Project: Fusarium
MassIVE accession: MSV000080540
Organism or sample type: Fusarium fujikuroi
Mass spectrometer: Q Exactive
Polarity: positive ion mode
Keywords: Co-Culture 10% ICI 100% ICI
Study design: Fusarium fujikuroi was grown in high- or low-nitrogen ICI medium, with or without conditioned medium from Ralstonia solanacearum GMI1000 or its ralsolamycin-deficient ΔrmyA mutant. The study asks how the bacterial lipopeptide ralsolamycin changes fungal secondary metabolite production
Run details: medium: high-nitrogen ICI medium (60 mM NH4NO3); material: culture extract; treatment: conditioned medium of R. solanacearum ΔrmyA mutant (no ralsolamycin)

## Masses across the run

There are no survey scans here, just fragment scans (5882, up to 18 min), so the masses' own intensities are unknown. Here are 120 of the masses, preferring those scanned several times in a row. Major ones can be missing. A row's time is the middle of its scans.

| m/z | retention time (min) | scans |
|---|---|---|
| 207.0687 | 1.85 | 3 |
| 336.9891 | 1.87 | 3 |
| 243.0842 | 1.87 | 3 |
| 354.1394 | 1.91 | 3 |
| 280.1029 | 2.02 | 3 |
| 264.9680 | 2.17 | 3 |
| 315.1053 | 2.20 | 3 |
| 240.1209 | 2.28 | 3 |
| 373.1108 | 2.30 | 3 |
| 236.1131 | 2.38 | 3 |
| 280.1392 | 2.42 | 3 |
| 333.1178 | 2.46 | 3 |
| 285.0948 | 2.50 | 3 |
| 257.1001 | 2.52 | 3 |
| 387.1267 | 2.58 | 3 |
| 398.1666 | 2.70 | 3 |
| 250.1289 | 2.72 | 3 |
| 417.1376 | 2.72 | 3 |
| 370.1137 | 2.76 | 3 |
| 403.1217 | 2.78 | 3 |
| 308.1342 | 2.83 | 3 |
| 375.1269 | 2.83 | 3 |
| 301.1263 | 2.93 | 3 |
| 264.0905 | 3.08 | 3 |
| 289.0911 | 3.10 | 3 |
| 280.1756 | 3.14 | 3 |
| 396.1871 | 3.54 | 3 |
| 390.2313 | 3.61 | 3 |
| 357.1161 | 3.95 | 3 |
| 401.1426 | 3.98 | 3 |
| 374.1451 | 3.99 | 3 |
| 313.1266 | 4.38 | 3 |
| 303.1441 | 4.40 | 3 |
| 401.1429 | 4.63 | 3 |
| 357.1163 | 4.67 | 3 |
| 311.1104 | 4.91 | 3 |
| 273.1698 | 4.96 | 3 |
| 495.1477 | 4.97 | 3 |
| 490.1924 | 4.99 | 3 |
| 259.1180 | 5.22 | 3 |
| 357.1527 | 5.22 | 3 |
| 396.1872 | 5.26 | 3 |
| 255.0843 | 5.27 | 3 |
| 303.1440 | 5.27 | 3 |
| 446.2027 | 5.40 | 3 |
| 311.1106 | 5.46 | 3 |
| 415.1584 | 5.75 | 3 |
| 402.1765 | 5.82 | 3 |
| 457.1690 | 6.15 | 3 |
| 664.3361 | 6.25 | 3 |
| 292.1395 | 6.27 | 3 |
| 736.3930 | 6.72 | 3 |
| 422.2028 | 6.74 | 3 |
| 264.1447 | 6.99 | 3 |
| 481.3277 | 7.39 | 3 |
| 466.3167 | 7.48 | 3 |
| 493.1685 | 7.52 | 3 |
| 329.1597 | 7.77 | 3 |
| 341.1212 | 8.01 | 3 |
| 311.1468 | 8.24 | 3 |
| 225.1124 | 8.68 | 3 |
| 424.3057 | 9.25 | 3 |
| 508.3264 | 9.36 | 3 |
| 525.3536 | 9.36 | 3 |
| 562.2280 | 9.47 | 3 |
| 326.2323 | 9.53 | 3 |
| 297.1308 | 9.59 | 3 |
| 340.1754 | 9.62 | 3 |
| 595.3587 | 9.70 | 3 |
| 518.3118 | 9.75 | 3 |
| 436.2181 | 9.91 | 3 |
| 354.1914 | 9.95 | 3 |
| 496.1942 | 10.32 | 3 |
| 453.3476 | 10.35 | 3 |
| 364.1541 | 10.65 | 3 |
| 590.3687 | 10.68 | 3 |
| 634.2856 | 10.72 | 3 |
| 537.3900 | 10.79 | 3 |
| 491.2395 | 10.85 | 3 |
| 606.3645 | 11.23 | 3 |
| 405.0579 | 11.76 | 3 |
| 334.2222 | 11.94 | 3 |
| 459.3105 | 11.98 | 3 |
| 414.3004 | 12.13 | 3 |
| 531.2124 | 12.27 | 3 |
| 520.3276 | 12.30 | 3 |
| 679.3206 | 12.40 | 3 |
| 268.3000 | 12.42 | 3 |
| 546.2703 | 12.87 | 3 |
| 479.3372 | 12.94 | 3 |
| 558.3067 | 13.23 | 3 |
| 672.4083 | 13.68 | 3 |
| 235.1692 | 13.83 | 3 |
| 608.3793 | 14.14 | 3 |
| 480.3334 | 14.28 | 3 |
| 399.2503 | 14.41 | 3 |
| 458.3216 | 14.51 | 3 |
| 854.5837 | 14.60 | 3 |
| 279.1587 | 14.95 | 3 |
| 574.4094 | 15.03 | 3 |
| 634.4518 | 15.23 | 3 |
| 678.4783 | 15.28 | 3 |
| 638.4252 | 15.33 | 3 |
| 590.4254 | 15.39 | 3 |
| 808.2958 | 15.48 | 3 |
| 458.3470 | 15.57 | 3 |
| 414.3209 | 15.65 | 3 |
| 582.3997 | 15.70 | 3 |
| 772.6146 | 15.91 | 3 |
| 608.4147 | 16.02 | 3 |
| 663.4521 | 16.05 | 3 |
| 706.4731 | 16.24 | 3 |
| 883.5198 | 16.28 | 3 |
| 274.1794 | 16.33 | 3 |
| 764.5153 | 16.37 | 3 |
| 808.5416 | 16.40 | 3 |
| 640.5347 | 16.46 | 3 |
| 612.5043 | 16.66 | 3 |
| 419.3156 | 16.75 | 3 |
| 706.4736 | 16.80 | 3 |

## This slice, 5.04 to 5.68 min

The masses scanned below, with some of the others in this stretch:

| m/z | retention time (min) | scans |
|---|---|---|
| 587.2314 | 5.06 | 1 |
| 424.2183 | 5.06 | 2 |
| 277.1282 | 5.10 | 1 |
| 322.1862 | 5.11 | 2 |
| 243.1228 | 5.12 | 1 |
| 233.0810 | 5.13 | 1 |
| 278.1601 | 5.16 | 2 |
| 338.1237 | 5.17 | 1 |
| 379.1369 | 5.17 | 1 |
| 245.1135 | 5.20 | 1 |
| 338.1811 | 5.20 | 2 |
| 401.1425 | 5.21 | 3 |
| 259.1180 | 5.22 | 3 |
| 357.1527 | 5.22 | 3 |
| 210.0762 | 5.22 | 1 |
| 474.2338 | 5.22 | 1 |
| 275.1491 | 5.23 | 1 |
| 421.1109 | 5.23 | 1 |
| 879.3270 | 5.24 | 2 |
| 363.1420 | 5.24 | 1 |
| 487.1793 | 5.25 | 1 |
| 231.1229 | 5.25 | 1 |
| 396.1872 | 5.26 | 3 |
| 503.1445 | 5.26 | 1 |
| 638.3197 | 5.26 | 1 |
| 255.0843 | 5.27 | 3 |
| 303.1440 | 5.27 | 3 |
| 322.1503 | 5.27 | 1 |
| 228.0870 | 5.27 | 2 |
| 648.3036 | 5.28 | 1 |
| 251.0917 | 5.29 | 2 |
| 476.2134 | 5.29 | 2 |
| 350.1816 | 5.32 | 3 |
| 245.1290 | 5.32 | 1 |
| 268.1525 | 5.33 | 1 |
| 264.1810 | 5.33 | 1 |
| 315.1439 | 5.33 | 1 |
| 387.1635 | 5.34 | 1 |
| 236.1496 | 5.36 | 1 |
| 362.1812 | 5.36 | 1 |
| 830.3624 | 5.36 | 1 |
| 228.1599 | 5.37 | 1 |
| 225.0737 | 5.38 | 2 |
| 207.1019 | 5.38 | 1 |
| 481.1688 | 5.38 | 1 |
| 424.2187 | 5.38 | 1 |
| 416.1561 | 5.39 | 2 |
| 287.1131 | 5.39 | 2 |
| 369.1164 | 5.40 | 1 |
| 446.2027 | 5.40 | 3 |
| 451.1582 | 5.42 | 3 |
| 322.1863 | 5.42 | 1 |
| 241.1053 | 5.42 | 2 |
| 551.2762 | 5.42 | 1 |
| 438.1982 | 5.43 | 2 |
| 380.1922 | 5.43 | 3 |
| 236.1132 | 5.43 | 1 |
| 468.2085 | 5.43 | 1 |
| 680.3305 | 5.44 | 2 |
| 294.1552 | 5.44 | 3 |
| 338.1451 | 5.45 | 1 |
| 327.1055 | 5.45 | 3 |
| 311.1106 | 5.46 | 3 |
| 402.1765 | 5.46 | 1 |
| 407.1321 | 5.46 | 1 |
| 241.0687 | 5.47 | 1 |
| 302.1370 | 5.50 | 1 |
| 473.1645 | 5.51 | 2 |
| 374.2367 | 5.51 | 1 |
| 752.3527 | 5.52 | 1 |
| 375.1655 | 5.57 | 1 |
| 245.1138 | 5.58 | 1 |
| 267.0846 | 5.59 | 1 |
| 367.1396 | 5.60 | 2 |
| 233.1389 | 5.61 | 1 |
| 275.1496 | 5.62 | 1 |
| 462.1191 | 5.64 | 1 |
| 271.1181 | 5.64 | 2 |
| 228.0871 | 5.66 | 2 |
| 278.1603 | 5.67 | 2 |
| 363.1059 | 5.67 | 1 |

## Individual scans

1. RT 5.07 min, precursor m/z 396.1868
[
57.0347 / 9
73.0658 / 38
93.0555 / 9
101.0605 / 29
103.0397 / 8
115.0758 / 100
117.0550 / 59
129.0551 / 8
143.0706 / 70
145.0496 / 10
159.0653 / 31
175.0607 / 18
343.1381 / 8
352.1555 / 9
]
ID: Tentative composition C16H30NO10+.
Peak formulas, by exact mass:
  343.1381 C16H23O8+ loss of 2 H2O + NH3
  175.0607 C7H11O5+
  159.0653 C7H11O4+
  145.0496 C6H9O4+
  129.0551 C6H9O3+
  117.0550 C5H9O3+
  115.0758 C6H11O2+
  103.0397 C4H7O3+
  101.0605 C5H9O2+
  93.0555 C3H9O3+
  73.0658 C4H9O+
  57.0347 C3H5O+

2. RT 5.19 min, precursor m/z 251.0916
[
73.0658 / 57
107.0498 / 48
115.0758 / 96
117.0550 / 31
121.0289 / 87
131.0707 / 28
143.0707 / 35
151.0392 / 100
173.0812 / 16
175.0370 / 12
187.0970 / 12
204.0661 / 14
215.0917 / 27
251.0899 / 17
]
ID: Tentative composition C13H15O5+.
Peak formulas, by exact mass:
  251.0899 C13H15O5+ precursor
  151.0392 C8H7O3+
  131.0707 C6H11O3+
  121.0289 C7H5O2+
  117.0550 C5H9O3+
  115.0758 C6H11O2+
  107.0498 C7H7O+
  73.0658 C4H9O+

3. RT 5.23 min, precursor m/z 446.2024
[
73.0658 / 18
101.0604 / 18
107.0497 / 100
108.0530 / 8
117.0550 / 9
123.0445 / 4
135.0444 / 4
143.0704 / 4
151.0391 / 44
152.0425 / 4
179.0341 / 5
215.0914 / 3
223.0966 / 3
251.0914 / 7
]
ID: Tentative formulas, best first: C20H32NO10+, score 0.64. If right, neutral C20H28O10, [M+NH4]+. If C20H32NO10+: assigned product ions: 251.0914 C13H15O5+, 179.0341 C9H7O4+, 151.0391 C8H7O3+, 123.0445 C7H7O2+, 117.0550 C5H9O3+, 107.0497 C7H7O+, 101.0604 C5H9O2+, 73.0658 C4H9O+.

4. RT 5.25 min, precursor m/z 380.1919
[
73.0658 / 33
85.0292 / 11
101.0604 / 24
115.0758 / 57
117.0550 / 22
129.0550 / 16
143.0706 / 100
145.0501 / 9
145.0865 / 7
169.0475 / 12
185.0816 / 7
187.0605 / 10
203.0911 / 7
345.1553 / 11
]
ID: C16H30NO9+; most likely C16H26O9 as [M+NH4]+. No structure assigned.
Peak formulas, by exact mass:
  345.1553 C16H25O8+ loss of H2O + NH3
  203.0911 C9H15O5+
  187.0605 C8H11O5+
  185.0816 C9H13O4+
  145.0865 C7H13O3+
  145.0501 C6H9O4+
  129.0550 C6H9O3+
  117.0550 C5H9O3+
  115.0758 C6H11O2+
  101.0604 C5H9O2+
  85.0292 C4H5O2+
  73.0658 C4H9O+

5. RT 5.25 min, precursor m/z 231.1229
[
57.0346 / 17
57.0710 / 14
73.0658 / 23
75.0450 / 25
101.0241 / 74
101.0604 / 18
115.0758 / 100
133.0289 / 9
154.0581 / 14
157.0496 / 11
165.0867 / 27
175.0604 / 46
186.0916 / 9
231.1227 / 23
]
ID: Tentative composition C11H19O5+. This scan alone may not settle the call.
Peak formulas, by exact mass:
  231.1227 C11H19O5+ precursor
  175.0604 C7H11O5+ loss of C4H8
  157.0496 C7H9O4+ loss of C4H10O
  133.0289 C8H5O2+
  115.0758 C6H11O2+
  101.0604 C5H9O2+
  101.0241 C4H5O3+
  75.0450 C3H7O2+
  73.0658 C4H9O+
  57.0710 C4H9+
  57.0346 C3H5O+

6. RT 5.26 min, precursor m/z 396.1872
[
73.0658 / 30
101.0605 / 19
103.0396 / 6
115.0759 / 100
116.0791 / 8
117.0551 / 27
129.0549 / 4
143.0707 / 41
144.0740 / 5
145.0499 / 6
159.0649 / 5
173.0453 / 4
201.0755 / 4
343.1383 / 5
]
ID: Tentative composition C16H30NO10+.
Peak formulas, by exact mass:
  343.1383 C16H23O8+ loss of 2 H2O + NH3
  201.0755 C9H13O5+
  159.0649 C7H11O4+
  145.0499 C6H9O4+
  117.0551 C5H9O3+
  115.0759 C6H11O2+
  103.0396 C4H7O3+
  101.0605 C5H9O2+
  73.0658 C4H9O+

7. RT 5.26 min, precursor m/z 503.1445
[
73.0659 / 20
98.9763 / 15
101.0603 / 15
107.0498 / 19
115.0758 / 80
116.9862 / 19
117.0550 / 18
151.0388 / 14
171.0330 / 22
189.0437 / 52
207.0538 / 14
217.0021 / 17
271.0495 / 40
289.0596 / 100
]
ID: Fragments with one fitting formula: 117.0550 C5H9O3+, 73.0659 C4H9O+.

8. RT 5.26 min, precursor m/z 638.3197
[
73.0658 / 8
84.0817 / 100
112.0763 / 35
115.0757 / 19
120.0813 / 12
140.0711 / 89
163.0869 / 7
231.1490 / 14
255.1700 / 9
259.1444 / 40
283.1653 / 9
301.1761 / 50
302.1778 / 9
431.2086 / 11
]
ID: Fragments with one fitting formula: 120.0813 C8H10N+, 84.0817 C5H10N+, 73.0658 C4H9O+. Often a marker: 84.0817 (lysine or pipecolate immonium); isomers are possible.

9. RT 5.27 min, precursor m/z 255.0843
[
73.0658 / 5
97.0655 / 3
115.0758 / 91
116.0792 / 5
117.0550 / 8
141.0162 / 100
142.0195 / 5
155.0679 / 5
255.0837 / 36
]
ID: Tentative composition C10H16NaO6+.
Peak formulas, by exact mass:
  255.0837 C10H16NaO6+ precursor
  155.0679 C6H12NaO3+
  141.0162 C4H6NaO4+
  117.0550 C5H9O3+
  115.0758 C6H11O2+
  73.0658 C4H9O+
Candidates for C10H16O6 [M+Na]+, with the chance of each:
  22% 6-(3-carboxypropanoyloxy)hexanoic acid, O=C(O)CCCCCOC(=O)CCC(=O)O
  78% something else

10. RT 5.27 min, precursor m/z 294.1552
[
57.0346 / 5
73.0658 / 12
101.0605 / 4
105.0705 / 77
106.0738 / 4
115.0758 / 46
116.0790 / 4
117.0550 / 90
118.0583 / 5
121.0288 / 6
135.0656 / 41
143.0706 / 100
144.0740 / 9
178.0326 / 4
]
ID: C12H24NO7+; most likely C12H20O7 as [M+NH4]+. No structure assigned.
Peak formulas, by exact mass:
  135.0656 C5H11O4+
  121.0288 C7H5O2+
  117.0550 C5H9O3+
  115.0758 C6H11O2+
  105.0705 C8H9+
  73.0658 C4H9O+
  57.0346 C3H5O+

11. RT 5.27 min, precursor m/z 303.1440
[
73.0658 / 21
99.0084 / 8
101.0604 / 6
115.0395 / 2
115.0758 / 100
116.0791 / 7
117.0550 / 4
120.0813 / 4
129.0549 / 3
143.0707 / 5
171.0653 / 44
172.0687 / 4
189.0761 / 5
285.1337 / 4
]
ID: Tentative formulas, best first: C14H23O7+, score 0.89; C15H19N4O3+, score 0.10. If right, neutral C14H22O7, [M+H]+. If C14H23O7+: peaks explained: 189.0761 C8H13O5+, 171.0653 C8H11O4+, 115.0758 C6H11O2+, 101.0604 C5H9O2+, 99.0084 C4H3O3+, 73.0658 C4H9O+.

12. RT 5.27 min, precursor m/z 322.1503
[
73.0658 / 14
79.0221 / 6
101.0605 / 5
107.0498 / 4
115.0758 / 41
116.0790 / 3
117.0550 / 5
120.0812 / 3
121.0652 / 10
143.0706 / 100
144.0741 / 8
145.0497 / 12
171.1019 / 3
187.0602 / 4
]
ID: Tentative composition C13H24NO8+.
Peak formulas, by exact mass:
  145.0497 C6H9O4+
  121.0652 C8H9O+
  117.0550 C5H9O3+
  115.0758 C6H11O2+
  107.0498 C7H7O+
  101.0605 C5H9O2+
  73.0658 C4H9O+

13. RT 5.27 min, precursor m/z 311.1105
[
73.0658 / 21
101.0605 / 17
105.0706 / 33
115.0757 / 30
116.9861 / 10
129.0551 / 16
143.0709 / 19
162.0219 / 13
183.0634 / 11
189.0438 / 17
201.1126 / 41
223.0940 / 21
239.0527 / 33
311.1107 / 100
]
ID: Fragments with one fitting formula: 105.0706 C8H9+, 101.0605 C5H9O2+, 73.0658 C4H9O+.

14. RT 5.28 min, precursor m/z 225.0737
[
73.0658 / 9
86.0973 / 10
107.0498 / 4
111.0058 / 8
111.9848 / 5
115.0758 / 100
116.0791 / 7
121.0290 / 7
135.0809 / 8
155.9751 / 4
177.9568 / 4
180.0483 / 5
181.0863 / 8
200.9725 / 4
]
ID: Fragments with one fitting formula: 73.0658 C4H9O+.

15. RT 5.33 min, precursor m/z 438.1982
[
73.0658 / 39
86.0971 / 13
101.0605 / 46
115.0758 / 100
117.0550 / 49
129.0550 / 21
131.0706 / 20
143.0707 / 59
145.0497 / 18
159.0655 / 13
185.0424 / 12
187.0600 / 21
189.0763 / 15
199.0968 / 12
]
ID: Tentative formulas, best first: C18H32NO11+, score 0.63. If C18H32NO11+: fragment formulas: 199.0968 C10H15O4+, 189.0763 C8H13O5+, 187.0600 C8H11O5+, 159.0655 C7H11O4+, 145.0497 C6H9O4+, 131.0706 C6H11O3+, 129.0550 C6H9O3+, 117.0550 C5H9O3+, 115.0758 C6H11O2+, 101.0605 C5H9O2+, 73.0658 C4H9O+.

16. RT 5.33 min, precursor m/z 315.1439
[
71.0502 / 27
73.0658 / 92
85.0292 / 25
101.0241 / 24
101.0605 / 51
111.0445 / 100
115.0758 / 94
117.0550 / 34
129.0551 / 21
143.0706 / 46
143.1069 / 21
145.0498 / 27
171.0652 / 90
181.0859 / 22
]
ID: Fragments with one fitting formula: 117.0550 C5H9O3+, 101.0605 C5H9O2+, 101.0241 C4H5O3+, 85.0292 C4H5O2+, 73.0658 C4H9O+, 71.0502 C4H7O+.

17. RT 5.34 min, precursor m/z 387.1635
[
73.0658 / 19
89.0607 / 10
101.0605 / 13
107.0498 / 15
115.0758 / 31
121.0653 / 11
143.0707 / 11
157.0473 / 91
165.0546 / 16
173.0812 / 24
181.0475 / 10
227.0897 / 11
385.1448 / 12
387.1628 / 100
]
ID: Fragments with one fitting formula: 101.0605 C5H9O2+, 89.0607 C4H9O2+, 73.0658 C4H9O+.

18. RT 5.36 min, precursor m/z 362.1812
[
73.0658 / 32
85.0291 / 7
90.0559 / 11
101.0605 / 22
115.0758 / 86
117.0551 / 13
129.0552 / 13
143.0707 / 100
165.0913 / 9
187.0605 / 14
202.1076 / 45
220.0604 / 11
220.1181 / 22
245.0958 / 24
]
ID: Tentative composition C16H28NO8+. Another ion of the same compound would help confirm this.
Peak formulas, by exact mass:
  220.1181 C9H18NO5+
  202.1076 C9H16NO4+
  187.0605 C8H11O5+
  165.0913 C10H13O2+
  129.0552 C6H9O3+
  117.0551 C5H9O3+
  115.0758 C6H11O2+
  101.0605 C5H9O2+
  90.0559 C3H8NO2+
  85.0291 C4H5O2+
  73.0658 C4H9O+

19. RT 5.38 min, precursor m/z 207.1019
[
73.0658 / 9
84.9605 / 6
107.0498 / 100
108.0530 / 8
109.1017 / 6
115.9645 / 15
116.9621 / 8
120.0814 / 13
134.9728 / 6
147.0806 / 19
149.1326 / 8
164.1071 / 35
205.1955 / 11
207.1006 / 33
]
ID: Neutral losses: C2H4O2 to 147.0806. Fragments with one fitting formula: 109.1017 C8H13+, 73.0658 C4H9O+.

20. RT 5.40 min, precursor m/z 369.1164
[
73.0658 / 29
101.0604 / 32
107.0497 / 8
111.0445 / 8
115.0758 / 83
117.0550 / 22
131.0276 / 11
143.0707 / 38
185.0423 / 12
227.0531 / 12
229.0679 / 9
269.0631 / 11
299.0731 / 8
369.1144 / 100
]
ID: Fragments with one fitting formula: 117.0550 C5H9O3+, 101.0604 C5H9O2+, 73.0658 C4H9O+. Tentative formulas, best first: C21H21O4S+, score 0.14; C15H22NaO9+, score 0.11.

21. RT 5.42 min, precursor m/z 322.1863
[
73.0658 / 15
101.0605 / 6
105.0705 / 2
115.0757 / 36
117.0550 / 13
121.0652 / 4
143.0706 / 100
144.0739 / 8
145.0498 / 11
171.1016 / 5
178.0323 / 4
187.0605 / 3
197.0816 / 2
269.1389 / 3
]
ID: C14H28NO7+; most likely C14H24O7 as [M+NH4]+. No structure assigned.
Peak formulas, by exact mass:
  171.1016 C9H15O3+
  145.0498 C6H9O4+
  121.0652 C8H9O+
  117.0550 C5H9O3+
  115.0757 C6H11O2+
  101.0605 C5H9O2+
  73.0658 C4H9O+

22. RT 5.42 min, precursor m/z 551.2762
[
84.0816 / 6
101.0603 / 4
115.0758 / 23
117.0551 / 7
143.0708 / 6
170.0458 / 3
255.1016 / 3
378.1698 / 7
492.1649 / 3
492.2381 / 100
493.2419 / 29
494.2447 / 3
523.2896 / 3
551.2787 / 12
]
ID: Fragments with one fitting formula: 117.0551 C5H9O3+, 84.0816 C5H10N+.

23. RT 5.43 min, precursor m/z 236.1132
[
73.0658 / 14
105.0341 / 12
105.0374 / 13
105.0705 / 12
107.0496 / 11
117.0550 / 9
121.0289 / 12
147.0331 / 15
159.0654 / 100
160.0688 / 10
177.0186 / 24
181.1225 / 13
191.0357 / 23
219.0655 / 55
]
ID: Tentative composition C9H18NO6+.
Peak formulas, by exact mass:
  159.0654 C7H11O4+ loss of C2H7NO2
  121.0289 C7H5O2+
  117.0550 C5H9O3+
  107.0496 C7H7O+
  105.0705 C8H9+
  105.0341 C7H5O+
  73.0658 C4H9O+

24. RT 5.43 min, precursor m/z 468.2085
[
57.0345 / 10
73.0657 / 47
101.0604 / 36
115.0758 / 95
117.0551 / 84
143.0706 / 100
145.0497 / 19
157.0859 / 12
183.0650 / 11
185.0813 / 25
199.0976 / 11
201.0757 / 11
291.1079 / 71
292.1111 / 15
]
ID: Fragments with one fitting formula: 117.0551 C5H9O3+, 101.0604 C5H9O2+, 73.0657 C4H9O+, 57.0345 C3H5O+.

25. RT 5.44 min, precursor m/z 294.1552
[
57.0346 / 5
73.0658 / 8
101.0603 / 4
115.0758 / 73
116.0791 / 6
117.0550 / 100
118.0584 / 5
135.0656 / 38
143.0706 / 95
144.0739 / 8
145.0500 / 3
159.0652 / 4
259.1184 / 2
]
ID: C12H24NO7+; most likely C12H20O7 as [M+NH4]+. No structure assigned.
Peak formulas, by exact mass:
  159.0652 C7H11O4+
  135.0656 C5H11O4+
  117.0550 C5H9O3+
  115.0758 C6H11O2+
  73.0658 C4H9O+
  57.0346 C3H5O+

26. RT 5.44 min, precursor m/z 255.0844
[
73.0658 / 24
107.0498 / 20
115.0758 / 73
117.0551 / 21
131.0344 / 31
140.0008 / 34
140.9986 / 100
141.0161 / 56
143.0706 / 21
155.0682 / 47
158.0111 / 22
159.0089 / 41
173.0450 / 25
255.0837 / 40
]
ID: Tentative composition C10H16NaO6+. Another ion of the same compound would help confirm this.
Peak formulas, by exact mass:
  255.0837 C10H16NaO6+ precursor
  173.0450 C7H9O5+ loss of C3H7NaO
  155.0682 C6H12NaO3+
  141.0161 C4H6NaO4+
  131.0344 C5H7O4+
  117.0551 C5H9O3+
  115.0758 C6H11O2+
  107.0498 C7H7O+
  73.0658 C4H9O+

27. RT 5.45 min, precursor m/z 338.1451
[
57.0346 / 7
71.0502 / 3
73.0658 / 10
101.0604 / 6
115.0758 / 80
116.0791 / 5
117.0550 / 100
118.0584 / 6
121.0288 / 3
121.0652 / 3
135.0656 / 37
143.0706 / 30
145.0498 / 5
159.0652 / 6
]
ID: Neutral losses: C8H13NO5 to 135.0656. Tentative formulas, best first: C13H24NO9+, score 0.62. If C13H24NO9+: assigned ions: 159.0652 C7H11O4+, 145.0498 C6H9O4+, 135.0656 C5H11O4+, 117.0550 C5H9O3+, 115.0758 C6H11O2+, 101.0604 C5H9O2+, 73.0658 C4H9O+, 57.0346 C3H5O+.

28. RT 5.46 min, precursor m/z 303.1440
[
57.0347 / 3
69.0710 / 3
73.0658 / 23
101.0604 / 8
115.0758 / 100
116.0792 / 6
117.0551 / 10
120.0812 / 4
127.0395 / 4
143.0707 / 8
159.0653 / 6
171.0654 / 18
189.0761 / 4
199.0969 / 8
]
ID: Tentative formulas, best first: C14H23O7+, score 0.76. If right, neutral C14H22O7, [M+H]+. If C14H23O7+: assigned product ions: 199.0969 C10H15O4+, 171.0654 C8H11O4+, 159.0653 C7H11O4+, 117.0551 C5H9O3+, 115.0758 C6H11O2+, 101.0604 C5H9O2+, 73.0658 C4H9O+.

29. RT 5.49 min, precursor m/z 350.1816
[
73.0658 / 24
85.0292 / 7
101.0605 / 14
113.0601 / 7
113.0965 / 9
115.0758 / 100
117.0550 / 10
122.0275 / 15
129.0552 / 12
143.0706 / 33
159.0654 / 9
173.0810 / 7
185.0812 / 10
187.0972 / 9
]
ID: Tentative composition C15H28NO8+.
Peak formulas, by exact mass:
  187.0972 C9H15O4+
  185.0812 C9H13O4+
  173.0810 C8H13O4+
  159.0654 C7H11O4+
  129.0552 C6H9O3+
  117.0550 C5H9O3+
  115.0758 C6H11O2+
  113.0965 C7H13O+
  113.0601 C6H9O2+
  101.0605 C5H9O2+
  85.0292 C4H5O2+
  73.0658 C4H9O+

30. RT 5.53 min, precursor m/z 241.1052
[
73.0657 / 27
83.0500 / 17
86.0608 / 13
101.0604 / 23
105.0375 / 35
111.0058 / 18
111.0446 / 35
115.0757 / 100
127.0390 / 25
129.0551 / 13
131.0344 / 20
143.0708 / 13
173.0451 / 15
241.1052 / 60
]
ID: Fragments with one fitting formula: 101.0604 C5H9O2+, 86.0608 C4H8NO+, 83.0500 C5H7O+, 73.0657 C4H9O+.

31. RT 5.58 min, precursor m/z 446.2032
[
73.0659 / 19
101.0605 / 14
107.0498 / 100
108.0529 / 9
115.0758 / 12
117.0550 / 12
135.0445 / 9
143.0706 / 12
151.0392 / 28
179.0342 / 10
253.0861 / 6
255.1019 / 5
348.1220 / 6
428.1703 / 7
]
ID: Fragments with one fitting formula: 117.0550 C5H9O3+, 101.0605 C5H9O2+, 73.0659 C4H9O+.

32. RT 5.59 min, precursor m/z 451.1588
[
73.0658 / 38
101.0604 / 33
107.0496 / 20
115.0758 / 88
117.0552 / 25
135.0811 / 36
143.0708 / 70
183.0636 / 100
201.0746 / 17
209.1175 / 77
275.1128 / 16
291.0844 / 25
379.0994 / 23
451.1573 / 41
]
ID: Fragments with one fitting formula: 117.0552 C5H9O3+, 101.0604 C5H9O2+, 73.0658 C4H9O+. Tentative formulas, best first: C20H28NaO10+, score 0.10.

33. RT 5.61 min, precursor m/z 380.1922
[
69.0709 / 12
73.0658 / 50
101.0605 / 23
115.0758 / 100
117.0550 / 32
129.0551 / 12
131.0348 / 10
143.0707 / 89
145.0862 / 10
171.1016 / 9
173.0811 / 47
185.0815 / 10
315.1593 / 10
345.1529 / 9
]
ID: C16H30NO9+; most likely C16H26O9 as [M+NH4]+. No structure assigned.
Peak formulas, by exact mass:
  185.0815 C9H13O4+
  173.0811 C8H13O4+
  171.1016 C9H15O3+
  145.0862 C7H13O3+
  131.0348 C5H7O4+
  129.0551 C6H9O3+
  117.0550 C5H9O3+
  115.0758 C6H11O2+
  101.0605 C5H9O2+
  73.0658 C4H9O+
  69.0709 C5H9+

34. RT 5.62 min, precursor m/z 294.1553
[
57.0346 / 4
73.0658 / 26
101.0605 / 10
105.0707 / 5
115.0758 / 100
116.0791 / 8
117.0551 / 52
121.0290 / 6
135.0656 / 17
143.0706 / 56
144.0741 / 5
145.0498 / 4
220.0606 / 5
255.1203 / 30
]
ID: C12H24NO7+; most likely C12H20O7 as [M+NH4]+. No structure assigned.
Peak formulas, by exact mass:
  135.0656 C5H11O4+
  121.0290 C7H5O2+
  117.0551 C5H9O3+
  115.0758 C6H11O2+
  105.0707 C8H9+
  101.0605 C5H9O2+
  73.0658 C4H9O+
  57.0346 C3H5O+

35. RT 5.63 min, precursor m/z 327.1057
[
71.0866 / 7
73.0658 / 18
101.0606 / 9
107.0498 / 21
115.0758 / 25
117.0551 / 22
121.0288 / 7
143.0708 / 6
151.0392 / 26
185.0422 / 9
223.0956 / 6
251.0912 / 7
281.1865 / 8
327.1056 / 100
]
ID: Tentative composition C13H20NaO8+. Another ion of the same compound would help confirm this.
Peak formulas, by exact mass:
  327.1056 C13H20NaO8+ precursor
  223.0956 C10H16NaO4+
  185.0422 C6H10NaO5+
  151.0392 C8H7O3+
  121.0288 C7H5O2+
  117.0551 C5H9O3+
  115.0758 C6H11O2+
  107.0498 C7H7O+
  101.0606 C5H9O2+
  73.0658 C4H9O+
  71.0866 C5H11+

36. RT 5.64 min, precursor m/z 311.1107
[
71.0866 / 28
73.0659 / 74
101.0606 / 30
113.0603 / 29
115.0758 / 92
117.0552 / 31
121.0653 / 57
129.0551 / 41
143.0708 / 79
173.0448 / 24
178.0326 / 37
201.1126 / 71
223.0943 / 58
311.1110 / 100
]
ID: Fragments with one fitting formula: 117.0552 C5H9O3+, 101.0606 C5H9O2+, 73.0659 C4H9O+, 71.0866 C5H11+.

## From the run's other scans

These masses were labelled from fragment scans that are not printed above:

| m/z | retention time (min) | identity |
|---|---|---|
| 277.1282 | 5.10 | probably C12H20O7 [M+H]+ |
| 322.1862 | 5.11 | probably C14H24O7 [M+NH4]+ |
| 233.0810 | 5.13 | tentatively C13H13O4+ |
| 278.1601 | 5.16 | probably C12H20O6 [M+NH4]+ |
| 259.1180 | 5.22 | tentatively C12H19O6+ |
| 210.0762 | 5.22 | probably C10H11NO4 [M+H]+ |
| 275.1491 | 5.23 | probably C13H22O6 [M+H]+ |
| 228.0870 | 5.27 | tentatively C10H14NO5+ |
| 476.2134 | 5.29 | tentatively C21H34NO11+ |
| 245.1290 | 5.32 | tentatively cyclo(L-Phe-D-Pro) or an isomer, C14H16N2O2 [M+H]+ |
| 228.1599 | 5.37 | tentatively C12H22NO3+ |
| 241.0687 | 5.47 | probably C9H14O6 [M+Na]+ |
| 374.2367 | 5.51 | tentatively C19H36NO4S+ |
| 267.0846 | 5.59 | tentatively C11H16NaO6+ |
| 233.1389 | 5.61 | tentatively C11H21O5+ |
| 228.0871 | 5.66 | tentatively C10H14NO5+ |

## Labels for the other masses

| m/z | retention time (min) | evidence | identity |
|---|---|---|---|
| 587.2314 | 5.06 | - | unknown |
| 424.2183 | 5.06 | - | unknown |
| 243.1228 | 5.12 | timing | probably [M+H-H2O]+ of the molecule that gives 278.1601 (C12H20O6) |
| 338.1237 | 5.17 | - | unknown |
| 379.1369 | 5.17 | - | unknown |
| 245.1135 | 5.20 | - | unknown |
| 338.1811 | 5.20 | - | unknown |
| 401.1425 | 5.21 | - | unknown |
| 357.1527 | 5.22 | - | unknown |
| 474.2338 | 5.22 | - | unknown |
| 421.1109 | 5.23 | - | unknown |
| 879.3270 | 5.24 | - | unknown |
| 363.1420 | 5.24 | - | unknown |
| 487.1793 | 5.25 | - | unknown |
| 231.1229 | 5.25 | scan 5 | tentatively C11H19O5+ |
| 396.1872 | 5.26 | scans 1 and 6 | tentatively C16H30NO10+ |
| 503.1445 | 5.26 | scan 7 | unknown |
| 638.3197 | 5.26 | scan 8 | unknown |
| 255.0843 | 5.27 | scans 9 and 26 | tentatively C10H16NaO6+ |
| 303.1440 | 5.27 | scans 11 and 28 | unknown |
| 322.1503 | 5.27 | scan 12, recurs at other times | tentatively C13H24NO8+ (perhaps background, or a peak's tail) |
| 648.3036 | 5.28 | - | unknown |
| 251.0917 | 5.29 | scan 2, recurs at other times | tentatively C13H15O5+ (perhaps background, or a peak's tail) |
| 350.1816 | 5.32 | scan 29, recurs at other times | tentatively C15H28NO8+ (perhaps background, or a peak's tail) |
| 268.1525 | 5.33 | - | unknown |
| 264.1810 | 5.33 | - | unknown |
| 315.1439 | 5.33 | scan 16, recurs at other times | unknown (perhaps background, or a peak's tail) |
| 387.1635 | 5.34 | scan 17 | unknown |
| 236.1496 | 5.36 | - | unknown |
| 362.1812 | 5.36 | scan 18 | tentatively C16H28NO8+ |
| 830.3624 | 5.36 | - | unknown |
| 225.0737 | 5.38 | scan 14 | unknown |
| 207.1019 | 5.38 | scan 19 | unknown |
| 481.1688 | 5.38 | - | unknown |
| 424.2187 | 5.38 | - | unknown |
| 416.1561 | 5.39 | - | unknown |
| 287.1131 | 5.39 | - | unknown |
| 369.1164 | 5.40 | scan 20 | unknown |
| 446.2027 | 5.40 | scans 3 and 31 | unknown |
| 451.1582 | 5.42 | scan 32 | unknown |
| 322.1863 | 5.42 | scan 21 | probably C14H24O7 [M+NH4]+ |
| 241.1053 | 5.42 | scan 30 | unknown |
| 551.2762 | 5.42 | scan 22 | unknown |
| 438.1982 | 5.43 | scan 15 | unknown |
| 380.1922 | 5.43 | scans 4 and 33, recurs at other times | probably C16H26O9 [M+NH4]+ (perhaps background, or a peak's tail) |
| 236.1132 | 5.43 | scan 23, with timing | probably [M+NH4]+ of the molecule that gives 241.0687 (C9H14O6) |
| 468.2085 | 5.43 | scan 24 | unknown |
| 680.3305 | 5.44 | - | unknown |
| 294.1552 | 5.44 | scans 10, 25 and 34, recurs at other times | probably C12H20O7 [M+NH4]+ (perhaps background, or a peak's tail) |
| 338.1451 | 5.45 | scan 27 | unknown |
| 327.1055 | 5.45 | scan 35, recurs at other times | tentatively C13H20NaO8+ (perhaps background, or a peak's tail) |
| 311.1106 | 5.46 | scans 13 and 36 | unknown |
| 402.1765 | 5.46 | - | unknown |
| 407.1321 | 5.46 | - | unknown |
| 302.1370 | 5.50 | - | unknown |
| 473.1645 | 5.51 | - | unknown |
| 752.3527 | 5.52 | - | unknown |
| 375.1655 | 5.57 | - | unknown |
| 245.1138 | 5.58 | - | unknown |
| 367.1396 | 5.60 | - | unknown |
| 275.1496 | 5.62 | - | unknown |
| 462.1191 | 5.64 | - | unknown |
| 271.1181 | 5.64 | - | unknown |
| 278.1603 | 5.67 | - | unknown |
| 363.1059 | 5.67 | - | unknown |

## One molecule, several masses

- At 5.16 min, 2 masses probably come from one molecule, C12H20O6: 278.1601 [M+NH4]+ and 243.1228 [M+H-H2O]+.
- At 5.47 min, 2 masses probably come from one molecule, C9H14O6: 241.0687 [M+Na]+ and 236.1132 [M+NH4]+.